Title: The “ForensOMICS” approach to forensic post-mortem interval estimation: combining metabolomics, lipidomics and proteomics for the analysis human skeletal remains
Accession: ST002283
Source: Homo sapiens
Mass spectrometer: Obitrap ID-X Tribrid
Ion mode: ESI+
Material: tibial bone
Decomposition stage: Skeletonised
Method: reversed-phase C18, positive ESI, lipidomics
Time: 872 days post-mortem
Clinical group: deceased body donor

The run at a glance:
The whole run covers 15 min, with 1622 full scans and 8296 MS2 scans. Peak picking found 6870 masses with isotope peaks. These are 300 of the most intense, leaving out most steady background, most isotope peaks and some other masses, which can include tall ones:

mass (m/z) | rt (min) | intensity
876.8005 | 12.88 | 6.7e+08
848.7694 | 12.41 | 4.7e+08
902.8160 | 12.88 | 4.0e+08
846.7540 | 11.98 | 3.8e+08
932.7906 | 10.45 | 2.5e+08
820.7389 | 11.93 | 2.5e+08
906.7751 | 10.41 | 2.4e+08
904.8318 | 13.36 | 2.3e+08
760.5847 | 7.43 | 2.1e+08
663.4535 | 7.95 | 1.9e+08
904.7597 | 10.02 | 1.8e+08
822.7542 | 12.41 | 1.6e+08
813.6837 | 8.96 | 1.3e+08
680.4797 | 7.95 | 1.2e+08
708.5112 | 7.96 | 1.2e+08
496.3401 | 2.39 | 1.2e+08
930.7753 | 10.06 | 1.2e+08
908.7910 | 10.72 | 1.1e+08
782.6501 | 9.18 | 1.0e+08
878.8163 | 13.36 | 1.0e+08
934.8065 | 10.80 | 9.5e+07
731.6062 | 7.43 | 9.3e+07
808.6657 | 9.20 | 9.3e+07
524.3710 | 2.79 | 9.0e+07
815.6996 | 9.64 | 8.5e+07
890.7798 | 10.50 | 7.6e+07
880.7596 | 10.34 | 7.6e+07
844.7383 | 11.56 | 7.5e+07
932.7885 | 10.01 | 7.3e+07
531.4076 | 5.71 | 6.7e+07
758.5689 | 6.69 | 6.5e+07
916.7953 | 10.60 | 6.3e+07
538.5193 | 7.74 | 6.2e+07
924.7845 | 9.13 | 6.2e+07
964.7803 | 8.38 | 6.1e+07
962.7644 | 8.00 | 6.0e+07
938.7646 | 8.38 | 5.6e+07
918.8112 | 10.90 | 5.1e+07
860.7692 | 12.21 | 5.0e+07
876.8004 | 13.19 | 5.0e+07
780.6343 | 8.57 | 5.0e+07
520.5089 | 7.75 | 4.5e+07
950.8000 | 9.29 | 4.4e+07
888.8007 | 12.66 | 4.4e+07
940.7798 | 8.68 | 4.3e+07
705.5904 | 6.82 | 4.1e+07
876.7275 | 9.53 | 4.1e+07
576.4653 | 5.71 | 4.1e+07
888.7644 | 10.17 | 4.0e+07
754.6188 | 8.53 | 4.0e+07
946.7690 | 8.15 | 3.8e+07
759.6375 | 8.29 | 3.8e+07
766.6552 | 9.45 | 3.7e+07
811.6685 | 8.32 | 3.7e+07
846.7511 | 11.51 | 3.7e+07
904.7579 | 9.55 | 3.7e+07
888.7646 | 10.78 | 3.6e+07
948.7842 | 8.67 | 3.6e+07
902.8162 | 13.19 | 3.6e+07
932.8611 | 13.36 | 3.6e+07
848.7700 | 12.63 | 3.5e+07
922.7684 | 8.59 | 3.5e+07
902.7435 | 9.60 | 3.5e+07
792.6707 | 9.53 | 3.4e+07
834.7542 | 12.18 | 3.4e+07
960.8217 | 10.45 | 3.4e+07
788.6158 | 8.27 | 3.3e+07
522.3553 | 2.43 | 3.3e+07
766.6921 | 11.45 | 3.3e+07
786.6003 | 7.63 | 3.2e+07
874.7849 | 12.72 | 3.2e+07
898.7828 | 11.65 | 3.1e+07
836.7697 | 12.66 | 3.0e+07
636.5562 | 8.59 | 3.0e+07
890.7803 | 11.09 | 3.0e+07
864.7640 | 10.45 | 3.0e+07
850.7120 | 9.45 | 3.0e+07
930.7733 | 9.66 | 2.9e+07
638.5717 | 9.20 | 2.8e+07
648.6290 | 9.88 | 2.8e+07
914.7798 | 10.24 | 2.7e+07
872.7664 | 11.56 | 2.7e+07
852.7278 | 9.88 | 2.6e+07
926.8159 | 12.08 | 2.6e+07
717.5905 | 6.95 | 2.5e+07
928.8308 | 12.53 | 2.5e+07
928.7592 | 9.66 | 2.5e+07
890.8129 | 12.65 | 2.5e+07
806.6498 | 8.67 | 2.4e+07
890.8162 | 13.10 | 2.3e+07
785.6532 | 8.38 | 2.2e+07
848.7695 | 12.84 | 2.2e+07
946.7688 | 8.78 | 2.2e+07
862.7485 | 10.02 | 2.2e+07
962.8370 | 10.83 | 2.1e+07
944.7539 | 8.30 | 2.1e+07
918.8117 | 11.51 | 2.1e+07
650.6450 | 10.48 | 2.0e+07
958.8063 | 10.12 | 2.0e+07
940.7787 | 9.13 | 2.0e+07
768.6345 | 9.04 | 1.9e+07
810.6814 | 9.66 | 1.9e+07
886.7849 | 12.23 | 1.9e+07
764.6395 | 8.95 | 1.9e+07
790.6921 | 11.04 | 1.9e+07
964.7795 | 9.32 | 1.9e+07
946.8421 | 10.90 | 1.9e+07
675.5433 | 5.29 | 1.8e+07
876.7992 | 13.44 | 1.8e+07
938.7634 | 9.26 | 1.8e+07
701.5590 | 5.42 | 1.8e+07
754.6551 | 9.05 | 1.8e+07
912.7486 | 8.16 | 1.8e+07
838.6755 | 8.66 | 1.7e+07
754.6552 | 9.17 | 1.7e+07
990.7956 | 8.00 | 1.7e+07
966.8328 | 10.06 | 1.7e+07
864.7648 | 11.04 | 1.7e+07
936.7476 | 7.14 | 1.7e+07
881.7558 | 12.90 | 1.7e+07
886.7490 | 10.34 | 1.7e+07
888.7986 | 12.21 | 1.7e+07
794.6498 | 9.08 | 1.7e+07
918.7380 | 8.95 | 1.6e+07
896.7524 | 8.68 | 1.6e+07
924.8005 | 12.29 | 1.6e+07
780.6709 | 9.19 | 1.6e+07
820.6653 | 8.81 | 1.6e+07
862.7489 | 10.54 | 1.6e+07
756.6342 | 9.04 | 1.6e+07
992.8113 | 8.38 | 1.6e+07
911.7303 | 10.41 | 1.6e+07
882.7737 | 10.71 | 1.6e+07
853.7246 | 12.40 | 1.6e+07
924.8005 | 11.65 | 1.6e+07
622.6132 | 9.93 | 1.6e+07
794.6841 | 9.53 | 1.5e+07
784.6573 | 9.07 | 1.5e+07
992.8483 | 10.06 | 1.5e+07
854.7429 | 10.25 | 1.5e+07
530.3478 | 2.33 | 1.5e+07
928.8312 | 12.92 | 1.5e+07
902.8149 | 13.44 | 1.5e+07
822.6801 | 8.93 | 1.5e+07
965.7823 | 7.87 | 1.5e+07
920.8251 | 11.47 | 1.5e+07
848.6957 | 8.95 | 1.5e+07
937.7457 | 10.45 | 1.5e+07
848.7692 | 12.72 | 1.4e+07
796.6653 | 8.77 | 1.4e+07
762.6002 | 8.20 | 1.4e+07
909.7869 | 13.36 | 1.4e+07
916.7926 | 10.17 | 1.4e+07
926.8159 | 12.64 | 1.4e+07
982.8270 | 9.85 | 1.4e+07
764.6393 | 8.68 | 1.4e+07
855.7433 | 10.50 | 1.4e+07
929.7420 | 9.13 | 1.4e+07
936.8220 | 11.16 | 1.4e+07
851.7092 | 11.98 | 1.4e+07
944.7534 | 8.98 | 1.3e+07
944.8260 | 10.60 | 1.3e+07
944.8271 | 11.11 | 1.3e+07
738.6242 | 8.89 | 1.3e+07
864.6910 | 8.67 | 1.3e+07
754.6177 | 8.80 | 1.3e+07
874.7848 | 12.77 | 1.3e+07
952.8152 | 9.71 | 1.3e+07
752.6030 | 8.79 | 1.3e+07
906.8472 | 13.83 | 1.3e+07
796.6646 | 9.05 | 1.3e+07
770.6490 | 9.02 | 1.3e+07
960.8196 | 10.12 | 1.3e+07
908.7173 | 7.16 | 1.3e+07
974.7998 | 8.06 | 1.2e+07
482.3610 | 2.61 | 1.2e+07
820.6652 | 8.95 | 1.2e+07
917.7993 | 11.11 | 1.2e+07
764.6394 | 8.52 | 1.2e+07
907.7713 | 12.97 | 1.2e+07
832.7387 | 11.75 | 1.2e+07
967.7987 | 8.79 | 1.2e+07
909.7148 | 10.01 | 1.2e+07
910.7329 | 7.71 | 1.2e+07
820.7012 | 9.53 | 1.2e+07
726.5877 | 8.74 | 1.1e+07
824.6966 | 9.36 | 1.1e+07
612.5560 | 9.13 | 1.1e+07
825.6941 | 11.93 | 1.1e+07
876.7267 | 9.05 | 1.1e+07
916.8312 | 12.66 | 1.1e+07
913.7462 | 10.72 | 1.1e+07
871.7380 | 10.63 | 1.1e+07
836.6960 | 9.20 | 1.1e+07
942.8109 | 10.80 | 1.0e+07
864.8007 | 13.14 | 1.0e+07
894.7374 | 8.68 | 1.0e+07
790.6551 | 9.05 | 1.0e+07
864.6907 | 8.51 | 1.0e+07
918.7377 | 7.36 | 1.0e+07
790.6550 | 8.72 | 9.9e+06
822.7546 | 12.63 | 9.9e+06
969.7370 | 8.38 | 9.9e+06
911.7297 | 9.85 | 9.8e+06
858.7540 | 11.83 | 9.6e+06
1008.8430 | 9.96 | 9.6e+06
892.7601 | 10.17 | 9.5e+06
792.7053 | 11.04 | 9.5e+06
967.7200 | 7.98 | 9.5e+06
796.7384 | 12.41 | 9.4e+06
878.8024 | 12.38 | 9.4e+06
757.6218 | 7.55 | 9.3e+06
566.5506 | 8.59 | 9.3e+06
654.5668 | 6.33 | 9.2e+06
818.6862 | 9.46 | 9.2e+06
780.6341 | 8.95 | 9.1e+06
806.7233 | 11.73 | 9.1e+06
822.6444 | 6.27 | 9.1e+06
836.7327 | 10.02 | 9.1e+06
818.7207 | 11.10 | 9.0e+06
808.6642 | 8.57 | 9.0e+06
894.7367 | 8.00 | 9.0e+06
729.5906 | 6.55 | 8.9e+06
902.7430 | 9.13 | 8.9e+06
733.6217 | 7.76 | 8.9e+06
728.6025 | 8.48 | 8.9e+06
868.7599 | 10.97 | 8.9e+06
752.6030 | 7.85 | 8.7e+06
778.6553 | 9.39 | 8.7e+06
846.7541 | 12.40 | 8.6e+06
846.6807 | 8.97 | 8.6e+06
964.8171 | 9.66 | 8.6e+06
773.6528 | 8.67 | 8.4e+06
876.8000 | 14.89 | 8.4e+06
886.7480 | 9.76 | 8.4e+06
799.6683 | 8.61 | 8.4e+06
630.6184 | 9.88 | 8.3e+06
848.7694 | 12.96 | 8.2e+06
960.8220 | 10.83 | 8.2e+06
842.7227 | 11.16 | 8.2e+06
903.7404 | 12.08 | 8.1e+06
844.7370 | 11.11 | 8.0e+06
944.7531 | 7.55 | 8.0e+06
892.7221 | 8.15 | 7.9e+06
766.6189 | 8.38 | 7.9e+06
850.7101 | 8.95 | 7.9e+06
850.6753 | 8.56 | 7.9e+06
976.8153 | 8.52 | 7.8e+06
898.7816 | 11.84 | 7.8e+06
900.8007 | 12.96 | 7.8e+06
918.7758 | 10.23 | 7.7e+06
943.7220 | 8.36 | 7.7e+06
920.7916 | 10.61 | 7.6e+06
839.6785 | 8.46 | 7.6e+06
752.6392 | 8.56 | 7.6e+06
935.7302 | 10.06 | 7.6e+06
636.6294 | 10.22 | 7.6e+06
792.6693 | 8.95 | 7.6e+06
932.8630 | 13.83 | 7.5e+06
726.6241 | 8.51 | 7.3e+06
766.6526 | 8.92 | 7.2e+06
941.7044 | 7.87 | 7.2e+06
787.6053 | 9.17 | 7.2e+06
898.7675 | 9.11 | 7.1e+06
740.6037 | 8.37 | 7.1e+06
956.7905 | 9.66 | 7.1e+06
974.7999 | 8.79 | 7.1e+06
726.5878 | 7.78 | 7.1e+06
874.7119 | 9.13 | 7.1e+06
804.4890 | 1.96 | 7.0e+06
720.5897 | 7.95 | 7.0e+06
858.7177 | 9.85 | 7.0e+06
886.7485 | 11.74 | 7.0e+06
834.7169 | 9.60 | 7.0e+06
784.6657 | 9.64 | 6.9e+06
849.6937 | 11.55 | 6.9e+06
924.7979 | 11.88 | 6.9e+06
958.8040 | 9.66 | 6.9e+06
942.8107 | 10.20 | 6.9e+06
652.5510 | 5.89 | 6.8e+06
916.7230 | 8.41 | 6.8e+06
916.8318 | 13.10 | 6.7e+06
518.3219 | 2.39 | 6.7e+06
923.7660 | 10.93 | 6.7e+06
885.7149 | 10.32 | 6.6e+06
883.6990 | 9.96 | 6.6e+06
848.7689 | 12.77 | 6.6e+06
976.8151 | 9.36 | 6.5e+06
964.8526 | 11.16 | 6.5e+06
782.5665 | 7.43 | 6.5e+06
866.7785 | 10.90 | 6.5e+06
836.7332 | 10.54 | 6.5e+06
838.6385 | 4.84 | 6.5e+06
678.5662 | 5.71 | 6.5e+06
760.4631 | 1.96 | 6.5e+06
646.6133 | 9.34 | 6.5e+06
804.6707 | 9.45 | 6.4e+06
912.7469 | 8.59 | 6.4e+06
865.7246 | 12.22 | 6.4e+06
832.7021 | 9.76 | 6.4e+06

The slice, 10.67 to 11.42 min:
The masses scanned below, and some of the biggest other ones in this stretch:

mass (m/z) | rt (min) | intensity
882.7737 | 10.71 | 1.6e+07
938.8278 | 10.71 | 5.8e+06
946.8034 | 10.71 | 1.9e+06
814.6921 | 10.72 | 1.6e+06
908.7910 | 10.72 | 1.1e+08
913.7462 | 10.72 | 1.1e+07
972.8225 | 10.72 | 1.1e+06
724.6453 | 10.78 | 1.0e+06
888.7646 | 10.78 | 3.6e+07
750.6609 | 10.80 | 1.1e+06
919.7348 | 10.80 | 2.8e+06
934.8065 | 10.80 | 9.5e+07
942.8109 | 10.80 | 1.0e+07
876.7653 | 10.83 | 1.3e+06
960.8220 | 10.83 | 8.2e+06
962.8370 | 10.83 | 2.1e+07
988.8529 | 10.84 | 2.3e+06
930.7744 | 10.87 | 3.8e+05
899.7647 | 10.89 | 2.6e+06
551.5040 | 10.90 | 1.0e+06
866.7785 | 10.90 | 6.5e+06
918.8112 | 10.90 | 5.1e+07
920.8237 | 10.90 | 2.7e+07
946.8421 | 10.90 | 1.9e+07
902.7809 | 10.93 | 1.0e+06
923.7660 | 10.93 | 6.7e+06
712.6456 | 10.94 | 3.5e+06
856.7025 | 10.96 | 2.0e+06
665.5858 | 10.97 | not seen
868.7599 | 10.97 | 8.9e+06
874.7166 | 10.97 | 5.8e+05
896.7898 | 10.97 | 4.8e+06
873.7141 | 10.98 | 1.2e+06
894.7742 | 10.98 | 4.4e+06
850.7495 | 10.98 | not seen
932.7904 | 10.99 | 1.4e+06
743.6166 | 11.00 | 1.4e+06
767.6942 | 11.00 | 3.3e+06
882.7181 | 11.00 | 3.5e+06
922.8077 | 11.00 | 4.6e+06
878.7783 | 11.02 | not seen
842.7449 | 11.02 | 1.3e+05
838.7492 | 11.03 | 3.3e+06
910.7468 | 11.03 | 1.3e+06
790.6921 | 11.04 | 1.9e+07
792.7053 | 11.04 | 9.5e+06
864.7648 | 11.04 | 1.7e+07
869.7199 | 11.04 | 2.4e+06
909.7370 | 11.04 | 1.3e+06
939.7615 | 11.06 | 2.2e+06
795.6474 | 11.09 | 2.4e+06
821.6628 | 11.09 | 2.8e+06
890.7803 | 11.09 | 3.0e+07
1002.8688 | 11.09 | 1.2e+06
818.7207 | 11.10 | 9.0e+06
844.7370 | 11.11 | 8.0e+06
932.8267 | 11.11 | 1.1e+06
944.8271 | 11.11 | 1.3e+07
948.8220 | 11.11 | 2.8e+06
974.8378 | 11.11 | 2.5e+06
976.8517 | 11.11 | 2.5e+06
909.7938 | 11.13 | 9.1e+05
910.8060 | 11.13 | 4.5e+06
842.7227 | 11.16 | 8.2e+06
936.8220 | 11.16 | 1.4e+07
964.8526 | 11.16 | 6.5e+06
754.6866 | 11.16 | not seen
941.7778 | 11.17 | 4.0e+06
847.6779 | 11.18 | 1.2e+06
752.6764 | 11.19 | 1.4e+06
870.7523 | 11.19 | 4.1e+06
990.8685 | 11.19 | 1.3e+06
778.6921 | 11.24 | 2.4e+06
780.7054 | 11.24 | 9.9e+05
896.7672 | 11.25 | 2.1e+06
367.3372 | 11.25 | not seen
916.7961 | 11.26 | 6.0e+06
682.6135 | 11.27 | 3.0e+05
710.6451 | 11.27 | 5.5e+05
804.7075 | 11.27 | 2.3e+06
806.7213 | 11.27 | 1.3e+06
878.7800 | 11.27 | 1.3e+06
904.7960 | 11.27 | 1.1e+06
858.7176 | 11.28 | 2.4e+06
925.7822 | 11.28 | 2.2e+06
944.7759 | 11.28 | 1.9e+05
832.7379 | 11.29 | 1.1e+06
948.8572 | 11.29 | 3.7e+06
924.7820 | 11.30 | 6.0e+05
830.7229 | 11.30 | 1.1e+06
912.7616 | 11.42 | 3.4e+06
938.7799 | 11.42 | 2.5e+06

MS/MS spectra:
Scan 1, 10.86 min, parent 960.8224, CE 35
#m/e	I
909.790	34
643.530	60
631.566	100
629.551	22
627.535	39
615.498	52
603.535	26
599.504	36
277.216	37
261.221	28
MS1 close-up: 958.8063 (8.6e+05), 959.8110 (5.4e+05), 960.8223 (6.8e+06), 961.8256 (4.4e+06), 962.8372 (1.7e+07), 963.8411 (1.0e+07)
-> Tentative composition C59H110NO8+.
Fragment ions:
- 261.221 = C18H29O+
- 277.216 = C18H29O2+
- 599.504 = C39H67O4+
- 603.535 = C39H71O4+
- 615.498 = C39H67O5+
- 627.535 = C41H71O4+
- 629.551 = C41H73O4+
- 631.566 = C41H75O4+
- 643.530 = C41H71O5+

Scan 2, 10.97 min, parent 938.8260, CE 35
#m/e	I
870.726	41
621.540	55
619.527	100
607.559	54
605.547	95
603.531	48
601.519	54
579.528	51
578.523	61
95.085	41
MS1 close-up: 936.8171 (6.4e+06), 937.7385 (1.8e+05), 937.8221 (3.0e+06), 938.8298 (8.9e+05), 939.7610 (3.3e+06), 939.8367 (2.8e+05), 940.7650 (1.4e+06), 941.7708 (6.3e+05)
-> Tentative composition C57H110NO8+. The selected precursor is its M+2 isotope peak.

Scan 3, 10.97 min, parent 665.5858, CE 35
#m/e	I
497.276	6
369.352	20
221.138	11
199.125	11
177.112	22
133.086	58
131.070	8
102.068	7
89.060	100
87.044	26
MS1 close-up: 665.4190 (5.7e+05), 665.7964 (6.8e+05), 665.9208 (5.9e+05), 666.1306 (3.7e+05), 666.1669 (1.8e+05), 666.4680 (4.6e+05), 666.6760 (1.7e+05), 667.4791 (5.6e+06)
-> Ion C45H77O3+, likely [M+H]+ of C45H76O3; structure open. Likely class: Steroids and steroid derivatives.
Fragment ions:
- 87.044 = C4H7O2+
- 131.070 = C6H11O3+
- 369.352 = C27H45+

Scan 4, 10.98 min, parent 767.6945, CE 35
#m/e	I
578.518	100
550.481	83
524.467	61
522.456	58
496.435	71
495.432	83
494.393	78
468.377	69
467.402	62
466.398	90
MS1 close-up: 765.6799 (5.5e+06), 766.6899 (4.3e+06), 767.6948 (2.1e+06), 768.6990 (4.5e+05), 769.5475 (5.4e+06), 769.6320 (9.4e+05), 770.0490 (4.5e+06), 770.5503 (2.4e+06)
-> Tentative composition C47H92NO6+. The selected precursor is its M+1 isotope peak.

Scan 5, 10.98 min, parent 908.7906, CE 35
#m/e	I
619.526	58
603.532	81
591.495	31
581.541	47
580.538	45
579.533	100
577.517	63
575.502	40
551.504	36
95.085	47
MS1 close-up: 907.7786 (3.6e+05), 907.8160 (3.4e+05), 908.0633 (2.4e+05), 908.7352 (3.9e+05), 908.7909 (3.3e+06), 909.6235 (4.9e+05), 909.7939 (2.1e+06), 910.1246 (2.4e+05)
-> Tentative composition C55H106NO8+.
Fragment ions:
- 95.085 = C7H11+
- 551.504 = C35H67O4+
- 575.502 = C37H67O4+
- 577.517 = C37H69O4+
- 579.533 = C37H71O4+
- 591.495 = C37H67O5+
- 603.532 = C39H71O4+
- 619.526 = C39H71O5+

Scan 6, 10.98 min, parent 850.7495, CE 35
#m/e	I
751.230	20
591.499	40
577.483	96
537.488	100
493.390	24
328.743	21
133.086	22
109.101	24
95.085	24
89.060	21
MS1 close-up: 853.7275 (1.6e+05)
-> Tentative composition C52H100NO7+.
Fragment ions:
- 95.085 = C7H11+
- 109.101 = C8H13+
- 493.390 = C30H53O5+
- 537.488 = C34H65O4+
- 577.483 = C36H65O5+
- 591.499 = C37H67O5+

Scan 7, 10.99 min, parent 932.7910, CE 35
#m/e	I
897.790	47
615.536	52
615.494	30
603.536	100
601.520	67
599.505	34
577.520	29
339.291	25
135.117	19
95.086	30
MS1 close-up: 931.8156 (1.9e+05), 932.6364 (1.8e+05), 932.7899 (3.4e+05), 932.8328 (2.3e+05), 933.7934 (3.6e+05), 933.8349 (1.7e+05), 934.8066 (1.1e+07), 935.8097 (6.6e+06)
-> Tentative composition C57H106NO8+. This spectrum alone may not be enough to confirm it. The spectrum may be mixed.
Fragment ions:
- 95.086 = C7H11+
- 339.291 = C24H37N+•
- 577.520 = C37H69O4+
- 601.520 = C39H69O4+
- 603.536 = C39H71O4+
- 615.494 = C39H67O5+
- 615.536 = C40H71O4+

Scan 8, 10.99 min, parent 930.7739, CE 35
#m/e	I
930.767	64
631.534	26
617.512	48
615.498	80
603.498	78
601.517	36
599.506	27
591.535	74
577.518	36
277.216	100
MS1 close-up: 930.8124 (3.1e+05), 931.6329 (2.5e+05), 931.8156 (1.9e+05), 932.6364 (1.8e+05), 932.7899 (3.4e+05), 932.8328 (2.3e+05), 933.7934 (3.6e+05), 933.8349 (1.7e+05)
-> Unassigned.

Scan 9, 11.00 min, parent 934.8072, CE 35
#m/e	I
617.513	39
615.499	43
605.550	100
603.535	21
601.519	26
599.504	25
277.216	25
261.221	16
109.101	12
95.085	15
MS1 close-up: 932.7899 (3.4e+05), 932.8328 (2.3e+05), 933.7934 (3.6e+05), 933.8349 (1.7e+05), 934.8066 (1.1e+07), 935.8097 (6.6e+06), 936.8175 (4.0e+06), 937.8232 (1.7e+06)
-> Tentative composition C57H108NO8+.
Fragment ions:
- 95.085 = C7H11+
- 109.101 = C8H13+
- 261.221 = C18H29O+
- 277.216 = C18H29O2+
- 601.519 = C39H69O4+
- 603.535 = C39H71O4+
- 605.550 = C39H73O4+
- 617.513 = C39H69O5+

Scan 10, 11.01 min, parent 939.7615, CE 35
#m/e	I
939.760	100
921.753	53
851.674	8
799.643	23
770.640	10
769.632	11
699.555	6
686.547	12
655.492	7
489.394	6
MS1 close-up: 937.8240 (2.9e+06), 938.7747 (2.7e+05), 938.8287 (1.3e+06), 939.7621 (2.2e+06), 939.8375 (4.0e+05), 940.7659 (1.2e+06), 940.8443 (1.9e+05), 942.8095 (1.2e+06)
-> Tentative composition C57H104NaO8+.
Fragment ions:
- 489.394 = C31H53O4+
- 655.492 = C39H68NaO6+
- 851.674 = C52H92NaO7+ (loss of C5H12O)
- 921.753 = C57H102NaO7+ (loss of H2O)
- 939.760 = C57H104NaO8+ precursor

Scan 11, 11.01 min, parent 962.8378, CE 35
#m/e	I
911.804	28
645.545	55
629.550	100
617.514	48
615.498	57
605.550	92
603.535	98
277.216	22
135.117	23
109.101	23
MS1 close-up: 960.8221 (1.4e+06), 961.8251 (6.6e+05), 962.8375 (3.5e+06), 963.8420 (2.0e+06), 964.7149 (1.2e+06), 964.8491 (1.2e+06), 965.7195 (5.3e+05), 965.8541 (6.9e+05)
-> Tentative composition C59H112NO8+.
Fragment ions:
- 109.101 = C8H13+
- 277.216 = C18H29O2+
- 603.535 = C39H71O4+
- 605.550 = C39H73O4+
- 617.514 = C39H69O5+
- 629.550 = C41H73O4+
- 645.545 = C41H73O5+

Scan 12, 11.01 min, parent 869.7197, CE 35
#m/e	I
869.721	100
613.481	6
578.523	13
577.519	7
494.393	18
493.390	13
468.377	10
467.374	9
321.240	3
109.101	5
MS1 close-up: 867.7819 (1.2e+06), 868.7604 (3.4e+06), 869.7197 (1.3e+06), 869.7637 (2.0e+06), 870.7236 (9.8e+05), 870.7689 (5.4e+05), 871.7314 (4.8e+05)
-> Tentative composition C53H98NaO7+. The spectrum may be mixed.
Fragment ions:
- 109.101 = C8H13+
- 321.240 = C18H34NaO3+
- 467.374 = C28H51O5+
- 493.390 = C30H53O5+
- 577.519 = C37H69O4+
- 613.481 = C37H66NaO5+
- 869.721 = C53H98NaO7+ precursor

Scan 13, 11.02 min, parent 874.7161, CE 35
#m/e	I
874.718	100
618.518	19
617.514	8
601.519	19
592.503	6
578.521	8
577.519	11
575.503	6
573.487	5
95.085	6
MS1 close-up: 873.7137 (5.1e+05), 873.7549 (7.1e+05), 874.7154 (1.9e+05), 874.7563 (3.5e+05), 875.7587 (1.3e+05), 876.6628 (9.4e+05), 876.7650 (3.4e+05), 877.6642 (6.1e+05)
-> Small ions: 95.085 C7H11+. The spectrum may be mixed.

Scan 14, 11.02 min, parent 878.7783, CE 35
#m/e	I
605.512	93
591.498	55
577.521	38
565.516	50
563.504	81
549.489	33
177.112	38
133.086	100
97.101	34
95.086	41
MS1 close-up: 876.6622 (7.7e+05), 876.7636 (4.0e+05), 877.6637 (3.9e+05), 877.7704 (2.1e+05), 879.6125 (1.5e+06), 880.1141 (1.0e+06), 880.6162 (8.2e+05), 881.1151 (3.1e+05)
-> Ion C54H104NO7+, likely [M+NH4]+ of C54H100O7; structure open. Likely class: Glycerolipids.
Fragment ions:
- 95.086 = C7H11+
- 97.101 = C7H13+
- 549.489 = C35H65O4+
- 563.504 = C36H67O4+
- 565.516 = C36H69O4+
- 591.498 = C37H67O5+
- 605.512 = C38H69O5+

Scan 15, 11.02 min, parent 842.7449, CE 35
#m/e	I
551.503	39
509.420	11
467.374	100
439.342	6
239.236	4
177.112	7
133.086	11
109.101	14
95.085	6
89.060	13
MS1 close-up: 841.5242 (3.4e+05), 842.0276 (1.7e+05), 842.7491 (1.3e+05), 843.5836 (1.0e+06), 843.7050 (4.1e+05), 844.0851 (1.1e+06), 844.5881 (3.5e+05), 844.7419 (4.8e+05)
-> Small ions: 109.101 C8H13+, 95.085 C7H11+, 89.060 C4H9O2+.

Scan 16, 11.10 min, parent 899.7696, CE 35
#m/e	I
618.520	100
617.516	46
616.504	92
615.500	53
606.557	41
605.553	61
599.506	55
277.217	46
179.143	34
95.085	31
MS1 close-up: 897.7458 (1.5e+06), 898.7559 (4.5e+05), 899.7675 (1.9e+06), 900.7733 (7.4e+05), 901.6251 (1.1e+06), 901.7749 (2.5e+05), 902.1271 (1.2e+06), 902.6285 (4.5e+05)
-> Tentative composition C57H103O7+.
Fragment ions:
- 95.085 = C7H11+
- 179.143 = C12H19O+
- 616.504 = C39H68O5+•
- 618.520 = C39H70O5+•

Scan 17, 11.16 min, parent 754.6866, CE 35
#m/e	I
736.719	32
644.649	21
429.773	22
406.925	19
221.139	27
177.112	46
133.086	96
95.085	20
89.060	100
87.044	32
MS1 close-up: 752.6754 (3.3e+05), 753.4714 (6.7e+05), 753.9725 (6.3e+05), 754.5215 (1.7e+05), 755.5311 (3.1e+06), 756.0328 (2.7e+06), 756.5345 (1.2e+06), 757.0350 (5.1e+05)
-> Small ions: 95.085 C7H11+, 89.060 C4H9O2+, 87.044 C4H7O2+.

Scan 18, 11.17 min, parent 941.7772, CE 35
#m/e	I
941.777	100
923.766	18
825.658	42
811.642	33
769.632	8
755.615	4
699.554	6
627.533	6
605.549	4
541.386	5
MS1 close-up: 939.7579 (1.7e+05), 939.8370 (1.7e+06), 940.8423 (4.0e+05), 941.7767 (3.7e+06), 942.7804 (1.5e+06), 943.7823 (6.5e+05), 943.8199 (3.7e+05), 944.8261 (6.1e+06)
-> Tentative composition C57H106NaO8+.
Fragment ions:
- 541.386 = C32H54NaO5+
- 699.554 = C42H76NaO6+
- 755.615 = C46H84NaO6+ (loss of C11H22O2)
- 769.632 = C47H86NaO6+ (loss of C10H20O2)
- 811.642 = C49H88NaO7+ (loss of C8H18O)
- 825.658 = C50H90NaO7+ (loss of C7H16O)
- 923.766 = C57H104NaO7+ (loss of H2O)
- 941.777 = C57H106NaO8+ precursor

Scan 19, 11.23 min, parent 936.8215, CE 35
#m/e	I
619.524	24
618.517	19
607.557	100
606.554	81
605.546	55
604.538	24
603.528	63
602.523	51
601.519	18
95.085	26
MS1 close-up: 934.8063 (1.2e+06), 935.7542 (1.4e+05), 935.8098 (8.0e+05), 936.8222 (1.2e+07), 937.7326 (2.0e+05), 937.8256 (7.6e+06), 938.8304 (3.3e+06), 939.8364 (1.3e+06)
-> Tentative composition C57H110NO8+.

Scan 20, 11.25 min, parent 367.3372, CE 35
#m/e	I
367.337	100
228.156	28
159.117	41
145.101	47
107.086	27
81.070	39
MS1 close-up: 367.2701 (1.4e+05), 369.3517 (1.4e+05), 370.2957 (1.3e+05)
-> Tentatively 4beta-hydroxy-cholesterol (LMST01010014), CC(C)CCCC(C)C1CCC2C3CC=C4C(O)C(O)CCC4(C)C3CCC12C or a related isomer (C27H46O2, [M+H-2H2O]+). Likely class: Steroids and steroid derivatives. This scan alone may not settle the call.
Fragment ions:
- 81.070 = C6H9+
- 107.086 = C8H11+
- 145.101 = C11H13+
- 159.117 = C12H15+
- 367.337 = C27H43+ precursor
Chance of each structure for C27H46O2 [M+H-2H2O]+:
- 4beta-hydroxy-cholesterol (LMST01010014), CC(C)CCCC(C)C1CCC2C3CC=C4C(O)C(O)CCC4(C)C3CCC12C: 0.28
- 7alpha-Hydroxycholesterol, CC(C)CCCC(C)C1CCC2C3C(O)C=C4CC(O)CCC4(C)C3CCC12C: 0.09
- CC(C)CCCC(C)C1CCC2C3CC(O)C4=CC(O)CCC4(C)C3CCC12C: 0.07
- 20S-Hydroxycholesterol, CC(C)CCCC(C)(O)C1CCC2C3CC=C4CC(O)CCC4(C)C3CCC21C: 0.05
- CC(C)CCCC(C)C1CCC2C3CC=C4CC(O)CCC4(C)C3C(O)CC12C: 0.04
- none of these: 0.47

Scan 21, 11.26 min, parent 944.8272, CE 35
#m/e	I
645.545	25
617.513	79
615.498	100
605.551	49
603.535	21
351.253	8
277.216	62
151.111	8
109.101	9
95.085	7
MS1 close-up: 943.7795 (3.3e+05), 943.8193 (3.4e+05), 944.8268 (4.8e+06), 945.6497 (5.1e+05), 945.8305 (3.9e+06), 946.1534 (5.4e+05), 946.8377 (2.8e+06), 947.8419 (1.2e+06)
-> Tentative composition C59H110NO7+.
Fragment ions:
- 95.085 = C7H11+
- 109.101 = C8H13+
- 151.111 = C10H15O+
- 277.216 = C18H29O2+
- 351.253 = C21H35O4+
- 603.535 = C39H71O4+
- 605.551 = C39H73O4+
- 615.498 = C39H67O5+
- 617.513 = C39H69O5+
- 645.545 = C41H73O5+

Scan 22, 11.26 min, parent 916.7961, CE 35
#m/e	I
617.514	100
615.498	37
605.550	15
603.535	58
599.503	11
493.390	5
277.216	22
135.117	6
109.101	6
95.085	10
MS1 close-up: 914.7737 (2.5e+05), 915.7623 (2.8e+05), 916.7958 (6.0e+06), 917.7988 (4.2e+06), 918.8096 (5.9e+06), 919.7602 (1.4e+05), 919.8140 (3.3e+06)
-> Tentative composition C57H106NO7+.
Fragment ions:
- 95.085 = C7H11+
- 109.101 = C8H13+
- 277.216 = C18H29O2+
- 493.390 = C30H53O5+
- 599.503 = C39H67O4+
- 603.535 = C39H71O4+
- 605.550 = C39H73O4+
- 615.498 = C39H67O5+
- 617.514 = C39H69O5+

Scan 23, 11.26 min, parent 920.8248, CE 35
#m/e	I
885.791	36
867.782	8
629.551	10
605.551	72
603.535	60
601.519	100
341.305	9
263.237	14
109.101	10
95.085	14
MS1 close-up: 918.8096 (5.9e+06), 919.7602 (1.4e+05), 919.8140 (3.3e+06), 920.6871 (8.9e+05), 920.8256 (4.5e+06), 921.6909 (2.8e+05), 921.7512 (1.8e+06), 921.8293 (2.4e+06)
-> The ion is C57H110NO7+. Likely class: Glycerolipids.
Fragment ions:
- 95.085 = C7H11+
- 109.101 = C8H13+
- 263.237 = C18H31O+
- 341.305 = C21H41O3+
- 603.535 = C39H71O4+
- 605.551 = C39H73O4+
- 867.782 = C57H103O5+ (loss of 2 H2O + NH3)
- 885.791 = C57H105O6+ (loss of H2O + NH3)

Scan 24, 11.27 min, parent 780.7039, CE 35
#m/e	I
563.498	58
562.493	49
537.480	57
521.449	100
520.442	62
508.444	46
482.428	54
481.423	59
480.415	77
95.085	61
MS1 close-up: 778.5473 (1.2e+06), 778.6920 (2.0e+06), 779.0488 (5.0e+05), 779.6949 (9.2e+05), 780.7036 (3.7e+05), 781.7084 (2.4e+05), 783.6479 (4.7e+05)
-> Tentative composition C48H94NO6+.

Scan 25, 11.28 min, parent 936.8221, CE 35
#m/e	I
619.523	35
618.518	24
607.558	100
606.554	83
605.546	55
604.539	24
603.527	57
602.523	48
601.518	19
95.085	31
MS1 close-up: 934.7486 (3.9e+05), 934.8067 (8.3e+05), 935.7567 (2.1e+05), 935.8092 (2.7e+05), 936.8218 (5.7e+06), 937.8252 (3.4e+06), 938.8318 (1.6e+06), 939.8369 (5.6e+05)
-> Tentative composition C57H110NO8+.

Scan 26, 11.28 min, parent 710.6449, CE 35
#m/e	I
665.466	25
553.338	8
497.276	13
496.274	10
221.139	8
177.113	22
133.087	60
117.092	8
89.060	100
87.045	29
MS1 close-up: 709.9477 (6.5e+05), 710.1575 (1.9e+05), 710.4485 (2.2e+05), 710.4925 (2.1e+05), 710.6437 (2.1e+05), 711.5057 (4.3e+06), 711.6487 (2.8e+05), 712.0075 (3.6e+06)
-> Small ions: 117.092 C6H13O2+, 89.060 C4H9O2+, 87.045 C4H7O2+. The spectrum may be mixed.

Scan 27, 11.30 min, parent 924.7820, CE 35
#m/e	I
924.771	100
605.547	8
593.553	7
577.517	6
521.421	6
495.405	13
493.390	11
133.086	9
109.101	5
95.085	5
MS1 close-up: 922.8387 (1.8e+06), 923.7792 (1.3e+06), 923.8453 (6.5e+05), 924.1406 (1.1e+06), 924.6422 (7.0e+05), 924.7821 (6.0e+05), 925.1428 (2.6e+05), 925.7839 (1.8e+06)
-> Small ions: 109.101 C8H13+, 95.085 C7H11+. The spectrum may be mixed.

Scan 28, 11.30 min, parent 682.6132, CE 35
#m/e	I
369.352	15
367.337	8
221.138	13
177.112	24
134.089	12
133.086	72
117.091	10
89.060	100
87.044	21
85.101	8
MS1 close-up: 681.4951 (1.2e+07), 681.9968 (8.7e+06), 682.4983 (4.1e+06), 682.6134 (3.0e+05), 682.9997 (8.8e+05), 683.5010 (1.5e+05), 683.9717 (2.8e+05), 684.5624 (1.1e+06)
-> Probably CE 18:2;O, C45H76O3, as [M+NH4]+. The spectrum may be mixed.
Fragment ions:
- 85.101 = C6H13+
- 87.044 = C4H7O2+
- 117.091 = C6H13O2+
- 369.352 = C27H45+

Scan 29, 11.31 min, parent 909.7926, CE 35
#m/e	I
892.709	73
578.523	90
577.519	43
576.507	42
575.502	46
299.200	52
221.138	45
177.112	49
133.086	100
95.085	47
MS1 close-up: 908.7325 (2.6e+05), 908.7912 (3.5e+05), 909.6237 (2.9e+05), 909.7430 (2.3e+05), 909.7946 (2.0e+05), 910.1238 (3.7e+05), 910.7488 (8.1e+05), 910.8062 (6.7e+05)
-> Tentative composition C59H105O6+. The spectrum may be mixed.
Fragment ions:
- 95.085 = C7H11+
- 299.200 = C20H27O2+
- 575.502 = C37H67O4+
- 577.519 = C37H69O4+

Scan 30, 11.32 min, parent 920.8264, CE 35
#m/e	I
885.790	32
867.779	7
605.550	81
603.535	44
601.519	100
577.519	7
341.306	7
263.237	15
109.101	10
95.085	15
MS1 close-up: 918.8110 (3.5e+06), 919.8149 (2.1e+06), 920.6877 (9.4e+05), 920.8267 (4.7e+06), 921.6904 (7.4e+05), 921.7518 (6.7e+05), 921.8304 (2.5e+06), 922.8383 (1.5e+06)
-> The ion is C57H110NO7+. Likely class: Glycerolipids.
Fragment ions:
- 95.085 = C7H11+
- 109.101 = C8H13+
- 263.237 = C18H31O+
- 341.306 = C21H41O3+
- 577.519 = C37H69O4+
- 603.535 = C39H71O4+
- 605.550 = C39H73O4+
- 867.779 = C57H103O5+ (loss of 2 H2O + NH3)
- 885.790 = C57H105O6+ (loss of H2O + NH3)

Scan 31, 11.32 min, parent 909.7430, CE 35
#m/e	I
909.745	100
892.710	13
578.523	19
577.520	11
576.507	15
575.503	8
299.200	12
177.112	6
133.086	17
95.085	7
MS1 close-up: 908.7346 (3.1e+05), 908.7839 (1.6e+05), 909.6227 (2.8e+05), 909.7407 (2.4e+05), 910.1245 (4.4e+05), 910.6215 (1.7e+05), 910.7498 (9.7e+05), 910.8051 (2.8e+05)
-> Small ions: 95.085 C7H11+. The spectrum may be mixed.

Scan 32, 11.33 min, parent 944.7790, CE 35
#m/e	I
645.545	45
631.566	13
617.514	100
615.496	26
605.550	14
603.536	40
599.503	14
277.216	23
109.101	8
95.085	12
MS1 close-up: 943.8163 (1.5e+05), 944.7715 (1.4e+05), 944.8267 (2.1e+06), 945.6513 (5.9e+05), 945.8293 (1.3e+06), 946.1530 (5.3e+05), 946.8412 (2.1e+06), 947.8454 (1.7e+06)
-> Small ions: 109.101 C8H13+, 95.085 C7H11+. The spectrum may be mixed.

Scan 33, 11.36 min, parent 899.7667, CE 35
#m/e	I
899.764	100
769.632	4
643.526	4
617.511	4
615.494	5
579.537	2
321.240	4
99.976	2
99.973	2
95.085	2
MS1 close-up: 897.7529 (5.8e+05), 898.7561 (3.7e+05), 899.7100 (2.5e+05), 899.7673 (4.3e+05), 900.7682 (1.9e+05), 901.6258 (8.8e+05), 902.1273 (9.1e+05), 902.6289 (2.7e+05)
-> Tentative composition C57H103O7+. This ion alone may not settle the call.
Fragment ions:
- 95.085 = C7H11+
- 615.494 = C39H67O5+
- 617.511 = C39H69O5+
- 643.526 = C41H71O5+
- 769.632 = C49H85O6+ (loss of C8H18O)
- 899.764 = C57H103O7+ precursor

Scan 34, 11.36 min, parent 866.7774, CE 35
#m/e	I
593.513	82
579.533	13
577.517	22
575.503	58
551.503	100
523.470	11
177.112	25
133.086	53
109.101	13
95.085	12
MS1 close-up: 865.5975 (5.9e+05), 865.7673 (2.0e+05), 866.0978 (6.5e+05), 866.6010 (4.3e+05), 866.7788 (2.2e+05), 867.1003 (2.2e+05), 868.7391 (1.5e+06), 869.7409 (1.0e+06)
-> Ion C53H104NO7+, likely [M+NH4]+ of C53H100O7; structure open. Likely class: Glycerolipids. The spectrum may be mixed.
Fragment ions:
- 95.085 = C7H11+
- 109.101 = C8H13+
- 523.470 = C33H63O4+
- 551.503 = C35H67O4+
- 577.517 = C37H69O4+
- 579.533 = C37H71O4+
- 593.513 = C37H69O5+

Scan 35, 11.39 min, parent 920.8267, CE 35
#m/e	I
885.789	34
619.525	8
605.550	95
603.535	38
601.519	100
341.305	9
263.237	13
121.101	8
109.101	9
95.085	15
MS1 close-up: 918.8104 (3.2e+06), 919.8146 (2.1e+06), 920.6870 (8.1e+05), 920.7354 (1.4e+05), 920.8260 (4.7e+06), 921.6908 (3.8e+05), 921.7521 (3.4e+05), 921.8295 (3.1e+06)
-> The ion is C57H110NO7+. Likely class: Glycerolipids.
Fragment ions:
- 95.085 = C7H11+
- 109.101 = C8H13+
- 263.237 = C18H31O+
- 341.305 = C21H41O3+
- 603.535 = C39H71O4+
- 605.550 = C39H73O4+
- 885.789 = C57H105O6+ (loss of H2O + NH3)

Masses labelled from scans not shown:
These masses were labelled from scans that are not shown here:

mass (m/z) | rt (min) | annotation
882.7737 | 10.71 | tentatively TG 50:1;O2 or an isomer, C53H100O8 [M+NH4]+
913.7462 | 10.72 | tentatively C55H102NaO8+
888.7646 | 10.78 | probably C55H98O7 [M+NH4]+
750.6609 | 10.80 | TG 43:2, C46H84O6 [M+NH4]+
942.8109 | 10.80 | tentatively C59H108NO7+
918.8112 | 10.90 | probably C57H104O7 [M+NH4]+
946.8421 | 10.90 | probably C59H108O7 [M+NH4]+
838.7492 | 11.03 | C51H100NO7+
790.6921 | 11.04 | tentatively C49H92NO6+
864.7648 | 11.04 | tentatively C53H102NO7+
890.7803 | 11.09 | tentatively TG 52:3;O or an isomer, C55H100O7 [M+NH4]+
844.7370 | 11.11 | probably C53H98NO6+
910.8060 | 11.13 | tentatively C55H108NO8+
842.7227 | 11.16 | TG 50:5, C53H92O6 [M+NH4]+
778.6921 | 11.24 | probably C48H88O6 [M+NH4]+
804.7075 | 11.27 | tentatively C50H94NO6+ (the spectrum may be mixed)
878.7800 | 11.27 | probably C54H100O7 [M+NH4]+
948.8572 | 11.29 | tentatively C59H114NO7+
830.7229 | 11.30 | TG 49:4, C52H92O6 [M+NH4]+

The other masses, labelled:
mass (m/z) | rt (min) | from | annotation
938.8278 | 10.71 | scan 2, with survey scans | probably an isotope peak of 934.8065
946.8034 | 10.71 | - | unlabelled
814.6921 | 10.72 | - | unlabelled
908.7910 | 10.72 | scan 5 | tentatively C55H106NO8+
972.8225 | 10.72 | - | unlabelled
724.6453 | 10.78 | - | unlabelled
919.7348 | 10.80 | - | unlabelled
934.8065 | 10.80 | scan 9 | tentatively C57H108NO8+
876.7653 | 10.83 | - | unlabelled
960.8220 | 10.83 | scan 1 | tentatively C59H110NO8+
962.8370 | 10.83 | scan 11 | tentatively C59H112NO8+
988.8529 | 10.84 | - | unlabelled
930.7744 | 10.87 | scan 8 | unlabelled
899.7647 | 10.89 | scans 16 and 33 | tentatively C57H103O7+
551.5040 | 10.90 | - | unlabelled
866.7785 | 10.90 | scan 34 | probably C53H100O7 [M+NH4]+ (the spectrum may be mixed)
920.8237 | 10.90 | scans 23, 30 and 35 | C57H110NO7+
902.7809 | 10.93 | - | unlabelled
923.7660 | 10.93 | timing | probably [M+Na]+ of the molecule that gives 918.8112 (C57H104O7)
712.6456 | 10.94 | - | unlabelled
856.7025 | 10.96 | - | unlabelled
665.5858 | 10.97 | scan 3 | probably C45H76O3 [M+H]+ (not in the survey scan, so doubtful)
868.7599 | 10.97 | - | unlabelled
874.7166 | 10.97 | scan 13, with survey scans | probably an isotope peak of 873.7141
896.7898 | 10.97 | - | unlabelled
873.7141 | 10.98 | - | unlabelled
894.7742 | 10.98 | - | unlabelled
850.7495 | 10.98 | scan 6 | tentatively C52H100NO7+ (not in the survey scan, so doubtful)
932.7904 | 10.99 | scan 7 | tentatively C57H106NO8+ (the spectrum may be mixed)
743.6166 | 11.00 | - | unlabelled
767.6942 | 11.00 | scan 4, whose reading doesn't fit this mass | unlabelled
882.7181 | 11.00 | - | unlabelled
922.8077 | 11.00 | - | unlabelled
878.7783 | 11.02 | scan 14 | probably C54H100O7 [M+NH4]+ (not in the survey scan, so doubtful)
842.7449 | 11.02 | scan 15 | unlabelled
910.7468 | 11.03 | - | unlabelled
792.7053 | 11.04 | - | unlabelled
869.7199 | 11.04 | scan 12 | tentatively C53H98NaO7+ (the spectrum may be mixed)
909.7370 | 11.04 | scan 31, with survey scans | probably an isotope peak of 908.7335
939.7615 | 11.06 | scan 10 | tentatively C57H104NaO8+
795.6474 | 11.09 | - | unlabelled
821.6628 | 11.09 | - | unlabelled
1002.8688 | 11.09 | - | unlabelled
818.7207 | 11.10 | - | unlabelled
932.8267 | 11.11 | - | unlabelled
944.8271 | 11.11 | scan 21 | tentatively C59H110NO7+
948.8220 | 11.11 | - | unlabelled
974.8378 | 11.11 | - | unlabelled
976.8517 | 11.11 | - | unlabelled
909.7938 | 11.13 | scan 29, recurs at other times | tentatively C59H105O6+ (the spectrum may be mixed) (perhaps background, or a peak's tail)
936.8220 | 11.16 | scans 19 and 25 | tentatively C57H110NO8+
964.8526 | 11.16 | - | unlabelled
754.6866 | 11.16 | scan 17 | unlabelled
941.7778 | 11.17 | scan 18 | tentatively C57H106NaO8+
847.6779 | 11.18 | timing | probably [M+Na]+ of the molecule that gives 842.7227 (TG 50:5)
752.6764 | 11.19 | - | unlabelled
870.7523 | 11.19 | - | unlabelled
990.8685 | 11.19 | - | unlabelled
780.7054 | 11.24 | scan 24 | tentatively C48H94NO6+
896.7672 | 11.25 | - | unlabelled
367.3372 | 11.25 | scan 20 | tentatively 4beta-hydroxy-cholesterol (LMST01010014) or an isomer, C27H46O2 [M+H-2H2O]+ (not in the survey scan, so doubtful)
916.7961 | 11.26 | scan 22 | tentatively C57H106NO7+
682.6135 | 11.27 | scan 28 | likely CE 18:2;O, C45H76O3 [M+NH4]+ (the spectrum may be mixed)
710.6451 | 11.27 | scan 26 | unlabelled
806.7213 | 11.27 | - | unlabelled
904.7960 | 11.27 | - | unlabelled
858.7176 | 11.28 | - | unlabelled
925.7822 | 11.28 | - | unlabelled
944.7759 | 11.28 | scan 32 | unlabelled
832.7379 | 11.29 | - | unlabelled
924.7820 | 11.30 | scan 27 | unlabelled
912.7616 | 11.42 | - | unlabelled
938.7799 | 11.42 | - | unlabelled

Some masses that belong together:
- At 10.90 min, 2 masses probably come from one molecule, C57H104O7: 918.8112 [M+NH4]+ and 923.7660 [M+Na]+.
- At 11.16 min, 2 masses probably come from one molecule, TG 50:5 (C53H92O6): 842.7227 [M+NH4]+ and 847.6779 [M+Na]+.